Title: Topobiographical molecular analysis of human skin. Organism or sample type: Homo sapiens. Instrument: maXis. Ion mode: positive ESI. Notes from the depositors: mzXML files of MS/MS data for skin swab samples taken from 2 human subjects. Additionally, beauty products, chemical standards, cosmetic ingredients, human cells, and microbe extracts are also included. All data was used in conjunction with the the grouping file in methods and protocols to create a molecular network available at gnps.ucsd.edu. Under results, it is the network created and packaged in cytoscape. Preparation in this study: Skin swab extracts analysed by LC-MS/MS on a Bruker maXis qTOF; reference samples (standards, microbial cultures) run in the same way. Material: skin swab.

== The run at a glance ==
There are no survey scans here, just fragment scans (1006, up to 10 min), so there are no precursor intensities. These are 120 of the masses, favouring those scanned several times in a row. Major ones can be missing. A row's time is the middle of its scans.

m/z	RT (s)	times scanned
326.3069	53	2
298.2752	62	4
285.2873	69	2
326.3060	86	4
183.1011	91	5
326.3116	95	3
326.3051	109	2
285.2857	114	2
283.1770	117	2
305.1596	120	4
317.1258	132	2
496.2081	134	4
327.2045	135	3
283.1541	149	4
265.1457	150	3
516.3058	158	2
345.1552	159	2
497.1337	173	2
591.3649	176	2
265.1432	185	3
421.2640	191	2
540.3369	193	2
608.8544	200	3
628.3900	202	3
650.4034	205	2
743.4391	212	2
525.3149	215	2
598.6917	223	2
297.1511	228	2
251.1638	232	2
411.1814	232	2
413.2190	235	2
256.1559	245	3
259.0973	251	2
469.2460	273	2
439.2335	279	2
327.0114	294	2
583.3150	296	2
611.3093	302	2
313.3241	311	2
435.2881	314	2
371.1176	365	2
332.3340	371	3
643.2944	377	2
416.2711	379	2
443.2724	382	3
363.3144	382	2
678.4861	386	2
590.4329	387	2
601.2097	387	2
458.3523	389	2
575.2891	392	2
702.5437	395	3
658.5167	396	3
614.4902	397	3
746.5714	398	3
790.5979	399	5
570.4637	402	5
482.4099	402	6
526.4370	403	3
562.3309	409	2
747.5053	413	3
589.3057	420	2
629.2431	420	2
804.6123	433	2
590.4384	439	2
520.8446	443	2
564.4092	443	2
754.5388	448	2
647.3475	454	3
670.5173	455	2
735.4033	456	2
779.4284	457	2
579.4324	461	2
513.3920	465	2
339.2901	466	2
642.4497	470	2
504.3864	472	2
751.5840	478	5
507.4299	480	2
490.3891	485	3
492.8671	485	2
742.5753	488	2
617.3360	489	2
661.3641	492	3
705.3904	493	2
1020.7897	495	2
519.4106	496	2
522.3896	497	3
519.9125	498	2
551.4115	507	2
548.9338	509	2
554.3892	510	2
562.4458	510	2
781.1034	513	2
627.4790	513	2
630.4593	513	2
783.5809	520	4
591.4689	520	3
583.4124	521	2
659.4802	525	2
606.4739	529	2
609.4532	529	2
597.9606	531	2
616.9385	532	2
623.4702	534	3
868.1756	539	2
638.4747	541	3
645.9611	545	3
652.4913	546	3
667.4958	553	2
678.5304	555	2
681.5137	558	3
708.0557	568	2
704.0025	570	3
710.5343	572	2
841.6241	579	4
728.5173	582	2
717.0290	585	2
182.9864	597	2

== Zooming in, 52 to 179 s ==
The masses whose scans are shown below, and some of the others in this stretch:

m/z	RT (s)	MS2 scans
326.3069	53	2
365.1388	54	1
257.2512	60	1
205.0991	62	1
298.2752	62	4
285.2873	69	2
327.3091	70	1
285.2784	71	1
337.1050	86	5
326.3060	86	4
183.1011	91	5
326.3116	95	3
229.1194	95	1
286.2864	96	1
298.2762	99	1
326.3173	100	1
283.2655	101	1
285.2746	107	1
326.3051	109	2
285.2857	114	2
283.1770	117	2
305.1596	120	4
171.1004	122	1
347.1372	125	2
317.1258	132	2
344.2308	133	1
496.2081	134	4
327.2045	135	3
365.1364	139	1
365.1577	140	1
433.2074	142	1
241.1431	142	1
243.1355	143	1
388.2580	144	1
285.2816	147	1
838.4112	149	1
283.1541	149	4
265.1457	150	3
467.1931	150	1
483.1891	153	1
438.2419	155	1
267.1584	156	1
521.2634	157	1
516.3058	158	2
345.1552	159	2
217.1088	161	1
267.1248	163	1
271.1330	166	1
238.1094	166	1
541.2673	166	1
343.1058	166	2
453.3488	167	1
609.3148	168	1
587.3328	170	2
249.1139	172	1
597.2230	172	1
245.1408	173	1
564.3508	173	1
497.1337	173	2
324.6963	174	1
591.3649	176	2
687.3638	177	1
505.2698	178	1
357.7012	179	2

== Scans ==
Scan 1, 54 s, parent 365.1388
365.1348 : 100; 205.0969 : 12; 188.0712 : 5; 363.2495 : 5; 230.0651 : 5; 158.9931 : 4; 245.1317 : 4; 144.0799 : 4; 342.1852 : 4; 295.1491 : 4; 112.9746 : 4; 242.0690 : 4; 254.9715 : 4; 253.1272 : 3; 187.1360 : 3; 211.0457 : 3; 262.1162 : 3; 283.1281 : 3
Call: Tentative composition C20H22NaO5+. This ion alone may not settle the call.

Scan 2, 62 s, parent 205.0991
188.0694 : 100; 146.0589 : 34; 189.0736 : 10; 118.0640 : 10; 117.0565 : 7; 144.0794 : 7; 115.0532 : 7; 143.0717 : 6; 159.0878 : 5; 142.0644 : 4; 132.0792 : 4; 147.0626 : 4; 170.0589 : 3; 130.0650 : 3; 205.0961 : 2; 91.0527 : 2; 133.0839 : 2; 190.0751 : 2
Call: [M+H]+ of C11H12N2O2, probably Tryptophan, NC(Cc1c[nH]c2ccccc12)C(=O)O. Confidence 0.83.
Candidates for C11H12N2O2 [M+H]+, with the chance of each:
  Tryptophan, NC(Cc1c[nH]c2ccccc12)C(=O)O, p=0.83
  other, p=0.17
Fragment ions:
  115.0532: C9H7+
  118.0640: C8H8N+ (piece *c1c[nH]c2ccccc12)
  142.0644: C10H8N+
  144.0794: C10H10N+
  146.0589: C9H8NO+
  188.0694: C11H10NO2+
  205.0961: C11H13N2O2+ precursor

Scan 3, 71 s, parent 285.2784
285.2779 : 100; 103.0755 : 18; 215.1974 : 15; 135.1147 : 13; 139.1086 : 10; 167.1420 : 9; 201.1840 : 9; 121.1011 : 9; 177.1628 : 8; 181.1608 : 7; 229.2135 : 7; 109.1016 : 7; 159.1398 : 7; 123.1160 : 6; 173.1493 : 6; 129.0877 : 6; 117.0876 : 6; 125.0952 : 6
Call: Tentative composition C18H37O2+.

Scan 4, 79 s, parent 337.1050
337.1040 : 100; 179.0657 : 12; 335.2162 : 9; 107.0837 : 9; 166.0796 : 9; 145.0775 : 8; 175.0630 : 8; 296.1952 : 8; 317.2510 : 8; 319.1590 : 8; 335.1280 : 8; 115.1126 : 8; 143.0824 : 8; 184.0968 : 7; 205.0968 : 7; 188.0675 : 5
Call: Tentative composition C15H17N2O7+. A better scan would help confirm this.

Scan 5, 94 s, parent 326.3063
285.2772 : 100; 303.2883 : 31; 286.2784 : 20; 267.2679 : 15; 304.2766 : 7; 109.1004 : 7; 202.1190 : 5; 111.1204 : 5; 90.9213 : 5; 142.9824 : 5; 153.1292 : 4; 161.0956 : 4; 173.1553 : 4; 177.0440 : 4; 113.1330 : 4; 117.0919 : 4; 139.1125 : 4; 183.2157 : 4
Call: Tentative composition C20H40NO2+. Confidence 0.69.
Fragment ions:
  109.1004: C8H13+
  113.1330: C8H17+
  117.0919: C6H13O2+
  139.1125: C9H15O+
  267.2679: C18H35O+
  285.2772: C18H37O2+

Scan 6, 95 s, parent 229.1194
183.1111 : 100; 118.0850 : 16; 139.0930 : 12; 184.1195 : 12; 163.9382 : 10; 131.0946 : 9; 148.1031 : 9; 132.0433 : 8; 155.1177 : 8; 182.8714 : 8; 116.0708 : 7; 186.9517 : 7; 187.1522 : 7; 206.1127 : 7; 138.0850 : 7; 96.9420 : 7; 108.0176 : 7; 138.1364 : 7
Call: C10H17N2O4+; most likely C10H16N2O4 as [M+H]+. No structure assigned. Confidence 0.79. Likely class: Carboxylic acids and derivatives. A better scan would help confirm this.
Candidates for C10H16N2O4 [M+H]+, with the chance of each:
  Pyroglutamylvaline, CC(C)C(NC(=O)C1CCC(=O)N1)C(=O)O, p=0.22
  other, p=0.78
Fragment ions:
  116.0708: C5H10NO2+
  118.0850: C5H12NO2+
  132.0433: C8H6NO+
  155.1177: C8H15N2O+
  183.1111: C9H15N2O2+

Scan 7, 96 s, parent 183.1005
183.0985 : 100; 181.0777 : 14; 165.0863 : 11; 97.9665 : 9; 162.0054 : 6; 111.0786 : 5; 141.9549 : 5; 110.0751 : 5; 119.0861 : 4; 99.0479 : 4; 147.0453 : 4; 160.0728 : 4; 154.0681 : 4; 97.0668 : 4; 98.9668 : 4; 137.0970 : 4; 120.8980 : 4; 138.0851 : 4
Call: Tentative composition C10H15O3+. A better scan would help confirm this.

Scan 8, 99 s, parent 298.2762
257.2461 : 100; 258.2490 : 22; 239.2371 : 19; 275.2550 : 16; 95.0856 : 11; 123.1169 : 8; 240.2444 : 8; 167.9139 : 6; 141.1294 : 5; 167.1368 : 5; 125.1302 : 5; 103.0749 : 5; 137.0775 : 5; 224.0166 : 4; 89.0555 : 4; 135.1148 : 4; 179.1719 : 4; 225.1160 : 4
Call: Tentative composition C18H36NO2+. A better scan would help confirm this. Confidence 0.71.
Fragment ions:
  95.0856: C7H11+
  103.0749: C5H11O2+
  123.1169: C9H15+
  125.1302: C9H17+
  135.1148: C10H15+
  239.2371: C16H31O+
  257.2461: C16H33O2+

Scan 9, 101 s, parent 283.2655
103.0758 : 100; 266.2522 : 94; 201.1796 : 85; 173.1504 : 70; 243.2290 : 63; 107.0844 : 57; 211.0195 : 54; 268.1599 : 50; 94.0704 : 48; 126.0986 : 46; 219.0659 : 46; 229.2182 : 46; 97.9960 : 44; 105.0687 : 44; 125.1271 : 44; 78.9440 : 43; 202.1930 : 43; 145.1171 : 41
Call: Tentative composition C18H35O2+. Some main peaks are unassigned, so the spectrum may be mixed.

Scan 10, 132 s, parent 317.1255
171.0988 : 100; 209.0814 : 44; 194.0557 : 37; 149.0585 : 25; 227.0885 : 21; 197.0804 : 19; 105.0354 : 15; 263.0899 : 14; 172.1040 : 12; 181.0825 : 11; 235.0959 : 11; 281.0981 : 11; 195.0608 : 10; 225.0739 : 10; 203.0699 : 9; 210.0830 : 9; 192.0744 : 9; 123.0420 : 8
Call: Tentative composition C14H21O8+. A better scan would help confirm this. Confidence 0.67.
Fragment ions:
  123.0420: C7H7O2+
  149.0585: C9H9O2+
  171.0988: C9H15O3+
  197.0804: C10H13O4+
  203.0699: C12H11O3+
  209.0814: C11H13O4+
  225.0739: C11H13O5+
  227.0885: C11H15O5+
  235.0959: C13H15O4+
  263.0899: C14H15O5+
  281.0981: C14H17O6+

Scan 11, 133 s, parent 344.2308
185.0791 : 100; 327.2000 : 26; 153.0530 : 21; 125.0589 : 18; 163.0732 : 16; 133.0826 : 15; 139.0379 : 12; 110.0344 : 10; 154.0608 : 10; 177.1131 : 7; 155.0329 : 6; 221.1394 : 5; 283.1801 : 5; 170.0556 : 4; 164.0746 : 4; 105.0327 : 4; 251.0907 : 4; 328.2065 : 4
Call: Tentatively heptaethylene glycol, OCCOCCOCCOCCOCCOCCOCCO (C14H30O8, [M+NH4]+). A better scan would help confirm this. Confidence 0.64.
Candidates for C14H30O8 [M+NH4]+, with the chance of each:
  heptaethylene glycol, OCCOCCOCCOCCOCCOCCOCCO, p=0.64
  other, p=0.36
Fragment ions:
  105.0327: C7H5O+
  125.0589: C7H9O2+
  139.0379: C7H7O3+
  153.0530: C8H9O3+
  155.0329: C7H7O4+
  163.0732: C10H11O2+
  185.0791: C9H13O4+
  327.2000: C14H31O8+

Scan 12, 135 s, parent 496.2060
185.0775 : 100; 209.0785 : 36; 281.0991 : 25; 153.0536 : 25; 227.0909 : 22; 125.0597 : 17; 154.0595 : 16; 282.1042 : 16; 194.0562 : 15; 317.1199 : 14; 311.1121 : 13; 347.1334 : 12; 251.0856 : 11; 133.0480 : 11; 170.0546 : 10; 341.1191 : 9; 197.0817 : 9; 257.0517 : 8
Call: Tentative composition C20H34NO13+.

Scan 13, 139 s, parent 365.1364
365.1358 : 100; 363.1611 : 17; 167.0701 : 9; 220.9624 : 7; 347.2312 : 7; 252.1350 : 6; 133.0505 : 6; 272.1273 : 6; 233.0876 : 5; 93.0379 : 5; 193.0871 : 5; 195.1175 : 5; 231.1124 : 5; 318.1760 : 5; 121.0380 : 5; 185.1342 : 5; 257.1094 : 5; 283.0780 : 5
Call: The ion is C20H22NaO5+. This ion alone may not settle the call.

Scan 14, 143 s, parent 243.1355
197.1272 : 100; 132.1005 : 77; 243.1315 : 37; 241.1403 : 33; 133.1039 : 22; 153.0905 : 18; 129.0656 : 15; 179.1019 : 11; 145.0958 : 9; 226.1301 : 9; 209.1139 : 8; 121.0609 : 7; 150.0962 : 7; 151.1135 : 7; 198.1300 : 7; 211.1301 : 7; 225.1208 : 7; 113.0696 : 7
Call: C11H19N2O4+; most likely C11H18N2O4 as [M+H]+. No structure assigned. Confidence 0.84.
Candidates for C11H18N2O4 [M+H]+, with the chance of each:
  Pyroglutamylleucine, CC(C)CC(NC(=O)C1CCC(=O)N1)C(=O)O, p=0.29
  PyroglutamylIsoleucine, CCC(C)C(NC(=O)C1CCC(=O)N1)C(=O)O, p=0.12
  2-[(5-oxopyrrolidine-2-carbonyl)amino]hexanoic acid, CCCCC(NC(=O)C1CCC(=O)N1)C(=O)O, p=0.04
  other, p=0.55
Fragment ions:
  113.0696: C5H9N2O+
  121.0609: C3H9N2O3+
  129.0656: C5H9N2O2+
  132.1005: C6H14NO2+
  145.0958: C6H13N2O2+
  153.0905: C9H13O2+
  179.1019: C6H15N2O4+
  197.1272: C10H17N2O2+
  225.1208: C11H17N2O3+
  243.1315: C11H19N2O4+ precursor

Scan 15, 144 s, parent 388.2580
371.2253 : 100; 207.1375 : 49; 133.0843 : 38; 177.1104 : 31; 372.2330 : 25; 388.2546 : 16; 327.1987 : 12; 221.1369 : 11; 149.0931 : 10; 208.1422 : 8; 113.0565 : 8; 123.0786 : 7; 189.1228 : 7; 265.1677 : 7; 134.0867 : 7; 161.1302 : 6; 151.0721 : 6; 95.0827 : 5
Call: [M+NH4]+ of C16H34O9, probably Octaethylene glycol, OCCOCCOCCOCCOCCOCCOCCOCCO. Confidence 0.81.
Candidates for C16H34O9 [M+NH4]+, with the chance of each:
  Octaethylene glycol, OCCOCCOCCOCCOCCOCCOCCOCCO, p=0.81
  other, p=0.19
Fragment ions:
  123.0786: C8H11O+
  133.0843: C6H13O3+ (piece *CCOCCOCCO)
  161.1302: C12H17+
  177.1104: C8H17O4+ (piece *CCOCCOCCOCCO)
  207.1375: C13H19O2+
  327.1987: C14H31O8+ (piece *OCCOCCOCCOCCOCCOCCOCCO)
  371.2253: C16H35O9+
  388.2546: C16H38NO9+ precursor

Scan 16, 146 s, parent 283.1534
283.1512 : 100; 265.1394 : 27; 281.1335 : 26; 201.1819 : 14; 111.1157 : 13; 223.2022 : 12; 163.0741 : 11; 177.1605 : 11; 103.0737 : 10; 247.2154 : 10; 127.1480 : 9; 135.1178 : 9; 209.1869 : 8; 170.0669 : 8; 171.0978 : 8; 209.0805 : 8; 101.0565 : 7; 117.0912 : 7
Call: Tentative composition C15H23O5+. A better scan would help confirm this.

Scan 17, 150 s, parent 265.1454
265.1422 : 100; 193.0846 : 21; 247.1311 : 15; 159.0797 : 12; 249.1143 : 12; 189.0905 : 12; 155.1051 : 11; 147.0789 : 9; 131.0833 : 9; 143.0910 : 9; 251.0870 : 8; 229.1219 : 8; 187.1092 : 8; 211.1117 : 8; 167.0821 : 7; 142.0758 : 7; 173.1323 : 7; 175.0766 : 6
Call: Tentative composition C15H21O4+. Confidence 0.83.
Candidates for C15H20O4 [M+H]+, with the chance of each:
  Coronopilin, C=C1C(=O)OC2C1CCC(C)C1(O)CCC(=O)C21C, p=0.14
  Michelenolide, C=C1C(=O)OC2C1CCC1(C)OC1CCC1(C)OC21, p=0.09
  other, p=0.77
Fragment ions:
  131.0833: C10H11+
  147.0789: C10H11O+
  155.1051: C9H15O2+
  159.0797: C11H11O+
  173.1323: C13H17+
  187.1092: C13H15O+
  189.0905: C12H13O2+
  193.0846: C11H13O3+
  211.1117: C15H15O+
  229.1219: C15H17O2+
  247.1311: C15H19O3+
  265.1422: C15H21O4+ precursor

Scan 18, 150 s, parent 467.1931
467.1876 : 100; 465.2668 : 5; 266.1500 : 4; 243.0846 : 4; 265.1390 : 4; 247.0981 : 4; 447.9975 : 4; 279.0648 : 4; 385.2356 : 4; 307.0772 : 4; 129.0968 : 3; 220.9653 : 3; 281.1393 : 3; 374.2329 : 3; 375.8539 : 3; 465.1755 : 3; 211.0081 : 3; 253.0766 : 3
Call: Tentative composition C21H32NaO10+. This ion alone may not settle the call.

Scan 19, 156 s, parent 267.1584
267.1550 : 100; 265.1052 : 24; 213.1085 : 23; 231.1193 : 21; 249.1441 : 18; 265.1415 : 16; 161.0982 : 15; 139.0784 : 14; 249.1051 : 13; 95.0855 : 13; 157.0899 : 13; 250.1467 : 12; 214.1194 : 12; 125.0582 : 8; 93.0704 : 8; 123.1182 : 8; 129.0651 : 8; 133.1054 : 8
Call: Tentative composition C15H23O4+.

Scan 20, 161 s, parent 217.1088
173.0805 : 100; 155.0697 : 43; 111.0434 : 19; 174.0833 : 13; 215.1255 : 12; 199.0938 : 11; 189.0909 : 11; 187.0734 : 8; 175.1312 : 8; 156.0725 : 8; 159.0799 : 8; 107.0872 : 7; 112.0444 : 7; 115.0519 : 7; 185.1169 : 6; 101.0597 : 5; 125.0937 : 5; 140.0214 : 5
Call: Tentatively Lactone G (AA-DEG), O=C1CCCCC(=O)OCCOCCO1 (C10H16O5, [M+H]+). A better scan would help confirm this. Confidence 0.52.
Candidates for C10H16O5 [M+H]+, with the chance of each:
  Lactone G (AA-DEG), O=C1CCCCC(=O)OCCOCCO1, p=0.52
  other, p=0.48
Fragment ions:
  101.0597: C5H9O2+
  111.0434: C6H7O2+
  115.0519: C9H7+
  125.0937: C8H13O+
  155.0697: C8H11O3+
  173.0805: C8H13O4+
  199.0938: C10H15O4+

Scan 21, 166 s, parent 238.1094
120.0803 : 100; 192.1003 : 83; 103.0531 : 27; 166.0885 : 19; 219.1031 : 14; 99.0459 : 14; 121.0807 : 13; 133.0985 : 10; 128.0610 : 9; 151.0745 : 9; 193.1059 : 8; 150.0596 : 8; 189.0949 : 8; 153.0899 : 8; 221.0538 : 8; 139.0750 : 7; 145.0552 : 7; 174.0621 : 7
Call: Tentatively N-lactoyl-phenylalanine, CC(O)C(=O)NC(Cc1ccccc1)C(=O)O or a related isomer (C12H15NO4, [M+H]+). Confidence 0.58.
Candidates for C12H15NO4 [M+H]+, with the chance of each:
  N-lactoyl-phenylalanine, CC(O)C(=O)NC(Cc1ccccc1)C(=O)O, p=0.31
  2-[(2-methoxyacetyl)amino]-3-phenylpropanoic acid, COCC(=O)NC(Cc1ccccc1)C(=O)O, p=0.05
  2-(ethoxycarbonylamino)-3-phenylpropanoic acid, CCOC(=O)NC(Cc1ccccc1)C(=O)O, p=0.03
  other, p=0.61
Fragment ions:
  103.0531: C8H7+
  120.0803: C8H10N+
  133.0985: C10H13+
  139.0750: C8H11O2+
  151.0745: C9H11O2+
  153.0899: C9H13O2+
  192.1003: C11H14NO2+

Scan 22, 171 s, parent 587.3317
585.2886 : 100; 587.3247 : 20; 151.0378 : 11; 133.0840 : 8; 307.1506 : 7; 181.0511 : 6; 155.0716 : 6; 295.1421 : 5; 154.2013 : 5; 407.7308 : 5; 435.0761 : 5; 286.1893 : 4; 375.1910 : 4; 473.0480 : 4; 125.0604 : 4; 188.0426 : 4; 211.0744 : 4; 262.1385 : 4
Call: Tentative composition C26H51O14+. A better scan would help confirm this. Some main peaks are unassigned, so the spectrum may be mixed.

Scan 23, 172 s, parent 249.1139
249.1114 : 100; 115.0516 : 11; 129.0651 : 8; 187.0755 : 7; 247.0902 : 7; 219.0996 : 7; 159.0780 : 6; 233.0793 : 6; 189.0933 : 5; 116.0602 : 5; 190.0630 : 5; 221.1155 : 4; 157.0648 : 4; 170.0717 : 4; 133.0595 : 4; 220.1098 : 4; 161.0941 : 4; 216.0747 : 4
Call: Tentative composition C14H17O4+. A better scan would help confirm this. Confidence 0.63.
Fragment ions:
  157.0648: C11H9O+
  159.0780: C11H11O+
  161.0941: C11H13O+
  187.0755: C12H11O2+
  219.0996: C13H15O3+
  221.1155: C13H17O3+
  233.0793: C13H13O4+
  249.1114: C14H17O4+ precursor

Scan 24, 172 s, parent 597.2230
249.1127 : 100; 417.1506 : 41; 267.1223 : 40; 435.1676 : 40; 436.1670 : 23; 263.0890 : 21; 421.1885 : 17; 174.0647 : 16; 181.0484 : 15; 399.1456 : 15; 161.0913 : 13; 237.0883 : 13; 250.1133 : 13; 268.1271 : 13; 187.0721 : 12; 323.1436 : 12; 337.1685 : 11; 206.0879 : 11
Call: Tentative composition C28H37O14+. A better scan would help confirm this. Confidence 0.72.
Fragment ions:
  181.0484: C9H9O4+
  187.0721: C12H11O2+
  237.0883: C16H13O2+
  249.1127: C14H17O4+
  263.0890: C14H15O5+
  267.1223: C14H19O5+
  417.1506: C22H25O8+

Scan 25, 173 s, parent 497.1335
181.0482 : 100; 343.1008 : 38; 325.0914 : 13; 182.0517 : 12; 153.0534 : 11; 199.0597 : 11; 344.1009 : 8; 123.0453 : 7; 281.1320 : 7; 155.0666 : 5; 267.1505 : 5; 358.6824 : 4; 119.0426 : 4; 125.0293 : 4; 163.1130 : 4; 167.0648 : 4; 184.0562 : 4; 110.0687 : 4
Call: Tentative composition C22H25O13+. A better scan would help confirm this. Confidence 0.73.
Fragment ions:
  153.0534: C8H9O3+
  181.0482: C9H9O4+
  199.0597: C9H11O5+
  325.0914: C15H17O8+
  343.1008: C15H19O9+

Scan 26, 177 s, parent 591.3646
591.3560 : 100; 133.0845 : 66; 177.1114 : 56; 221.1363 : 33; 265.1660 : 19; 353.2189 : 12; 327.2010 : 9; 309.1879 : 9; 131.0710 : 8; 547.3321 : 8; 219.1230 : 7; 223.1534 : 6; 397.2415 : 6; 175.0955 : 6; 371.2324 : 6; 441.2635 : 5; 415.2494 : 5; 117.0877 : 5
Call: Tentatively HO-PEG13-OH, OCCOCCOCCOCCOCCOCCOCCOCCOCCOCCOCCOCCOCCO (C26H54O14, [M+H]+). Confidence 0.58.
Candidates for C26H54O14 [M+H]+, with the chance of each:
  HO-PEG13-OH, OCCOCCOCCOCCOCCOCCOCCOCCOCCOCCOCCOCCOCCO, p=0.58
  other, p=0.42
Fragment ions:
  131.0710: C6H11O3+
  133.0845: C6H13O3+
  175.0955: C8H15O4+
  177.1114: C8H17O4+
  219.1230: C10H19O5+
  221.1363: C10H21O5+
  223.1534: C10H23O5+
  265.1660: C12H25O6+
  309.1879: C14H29O7+
  327.2010: C14H31O8+
  353.2189: C16H33O8+
  397.2415: C18H37O9+
  415.2494: C18H39O10+
  441.2635: C20H41O10+
  547.3321: C24H51O13+
  591.3560: C26H55O14+ precursor

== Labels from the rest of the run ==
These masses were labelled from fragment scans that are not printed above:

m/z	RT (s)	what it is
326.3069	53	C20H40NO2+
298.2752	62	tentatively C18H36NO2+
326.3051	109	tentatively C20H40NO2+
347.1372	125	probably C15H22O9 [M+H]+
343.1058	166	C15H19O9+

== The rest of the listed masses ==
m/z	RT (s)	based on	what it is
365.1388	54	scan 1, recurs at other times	tentatively C20H22NaO5+ (perhaps background, or a peak's tail)
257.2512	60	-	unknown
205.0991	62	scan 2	likely Tryptophan, C11H12N2O2 [M+H]+
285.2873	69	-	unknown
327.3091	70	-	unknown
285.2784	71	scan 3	tentatively C18H37O2+
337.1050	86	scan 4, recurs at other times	tentatively C15H17N2O7+ (perhaps background, or a peak's tail)
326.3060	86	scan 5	tentatively C20H40NO2+
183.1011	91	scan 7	tentatively C10H15O3+
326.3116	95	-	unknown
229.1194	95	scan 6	probably C10H16N2O4 [M+H]+
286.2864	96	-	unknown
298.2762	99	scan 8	tentatively C18H36NO2+
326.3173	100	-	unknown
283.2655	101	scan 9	tentatively C18H35O2+ (the spectrum may be mixed)
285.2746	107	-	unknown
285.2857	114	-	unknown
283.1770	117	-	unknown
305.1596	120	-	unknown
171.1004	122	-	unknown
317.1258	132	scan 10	tentatively C14H21O8+
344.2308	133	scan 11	tentatively heptaethylene glycol, C14H30O8 [M+NH4]+, usually a lab contaminant
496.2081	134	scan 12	tentatively C20H34NO13+
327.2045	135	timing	probably [M+H]+ of the molecule that gives 344.2308 (tentatively heptaethylene glycol), usually a lab contaminant
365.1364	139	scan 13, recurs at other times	probably C20H22NaO5+ (perhaps background, or a peak's tail)
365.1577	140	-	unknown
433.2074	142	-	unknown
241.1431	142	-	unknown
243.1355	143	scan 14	probably C11H18N2O4 [M+H]+
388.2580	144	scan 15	likely Octaethylene glycol, C16H34O9 [M+NH4]+, usually a lab contaminant
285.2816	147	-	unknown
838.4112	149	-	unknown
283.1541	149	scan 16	tentatively C15H23O5+
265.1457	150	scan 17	tentatively C15H21O4+
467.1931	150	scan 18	tentatively C21H32NaO10+
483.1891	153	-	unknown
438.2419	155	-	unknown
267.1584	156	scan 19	tentatively C15H23O4+
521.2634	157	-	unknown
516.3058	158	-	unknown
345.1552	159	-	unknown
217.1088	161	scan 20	tentatively Lactone G (AA-DEG), C10H16O5 [M+H]+, usually a lab contaminant
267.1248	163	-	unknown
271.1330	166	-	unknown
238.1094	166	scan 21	tentatively N-lactoyl-phenylalanine or an isomer, C12H15NO4 [M+H]+
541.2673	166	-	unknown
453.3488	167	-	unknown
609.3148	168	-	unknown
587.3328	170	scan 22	tentatively C26H51O14+ (the spectrum may be mixed)
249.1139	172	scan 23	tentatively C14H17O4+
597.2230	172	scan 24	tentatively C28H37O14+
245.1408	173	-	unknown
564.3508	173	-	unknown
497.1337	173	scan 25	tentatively C22H25O13+
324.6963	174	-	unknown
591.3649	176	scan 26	tentatively HO-PEG13-OH, C26H54O14 [M+H]+, usually a lab contaminant
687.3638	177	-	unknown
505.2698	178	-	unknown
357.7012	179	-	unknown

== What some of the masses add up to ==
- At 133 s, 2 masses probably come from one molecule, tentatively heptaethylene glycol (C14H30O8), usually a lab contaminant: 344.2308 [M+NH4]+ and 327.2045 [M+H]+.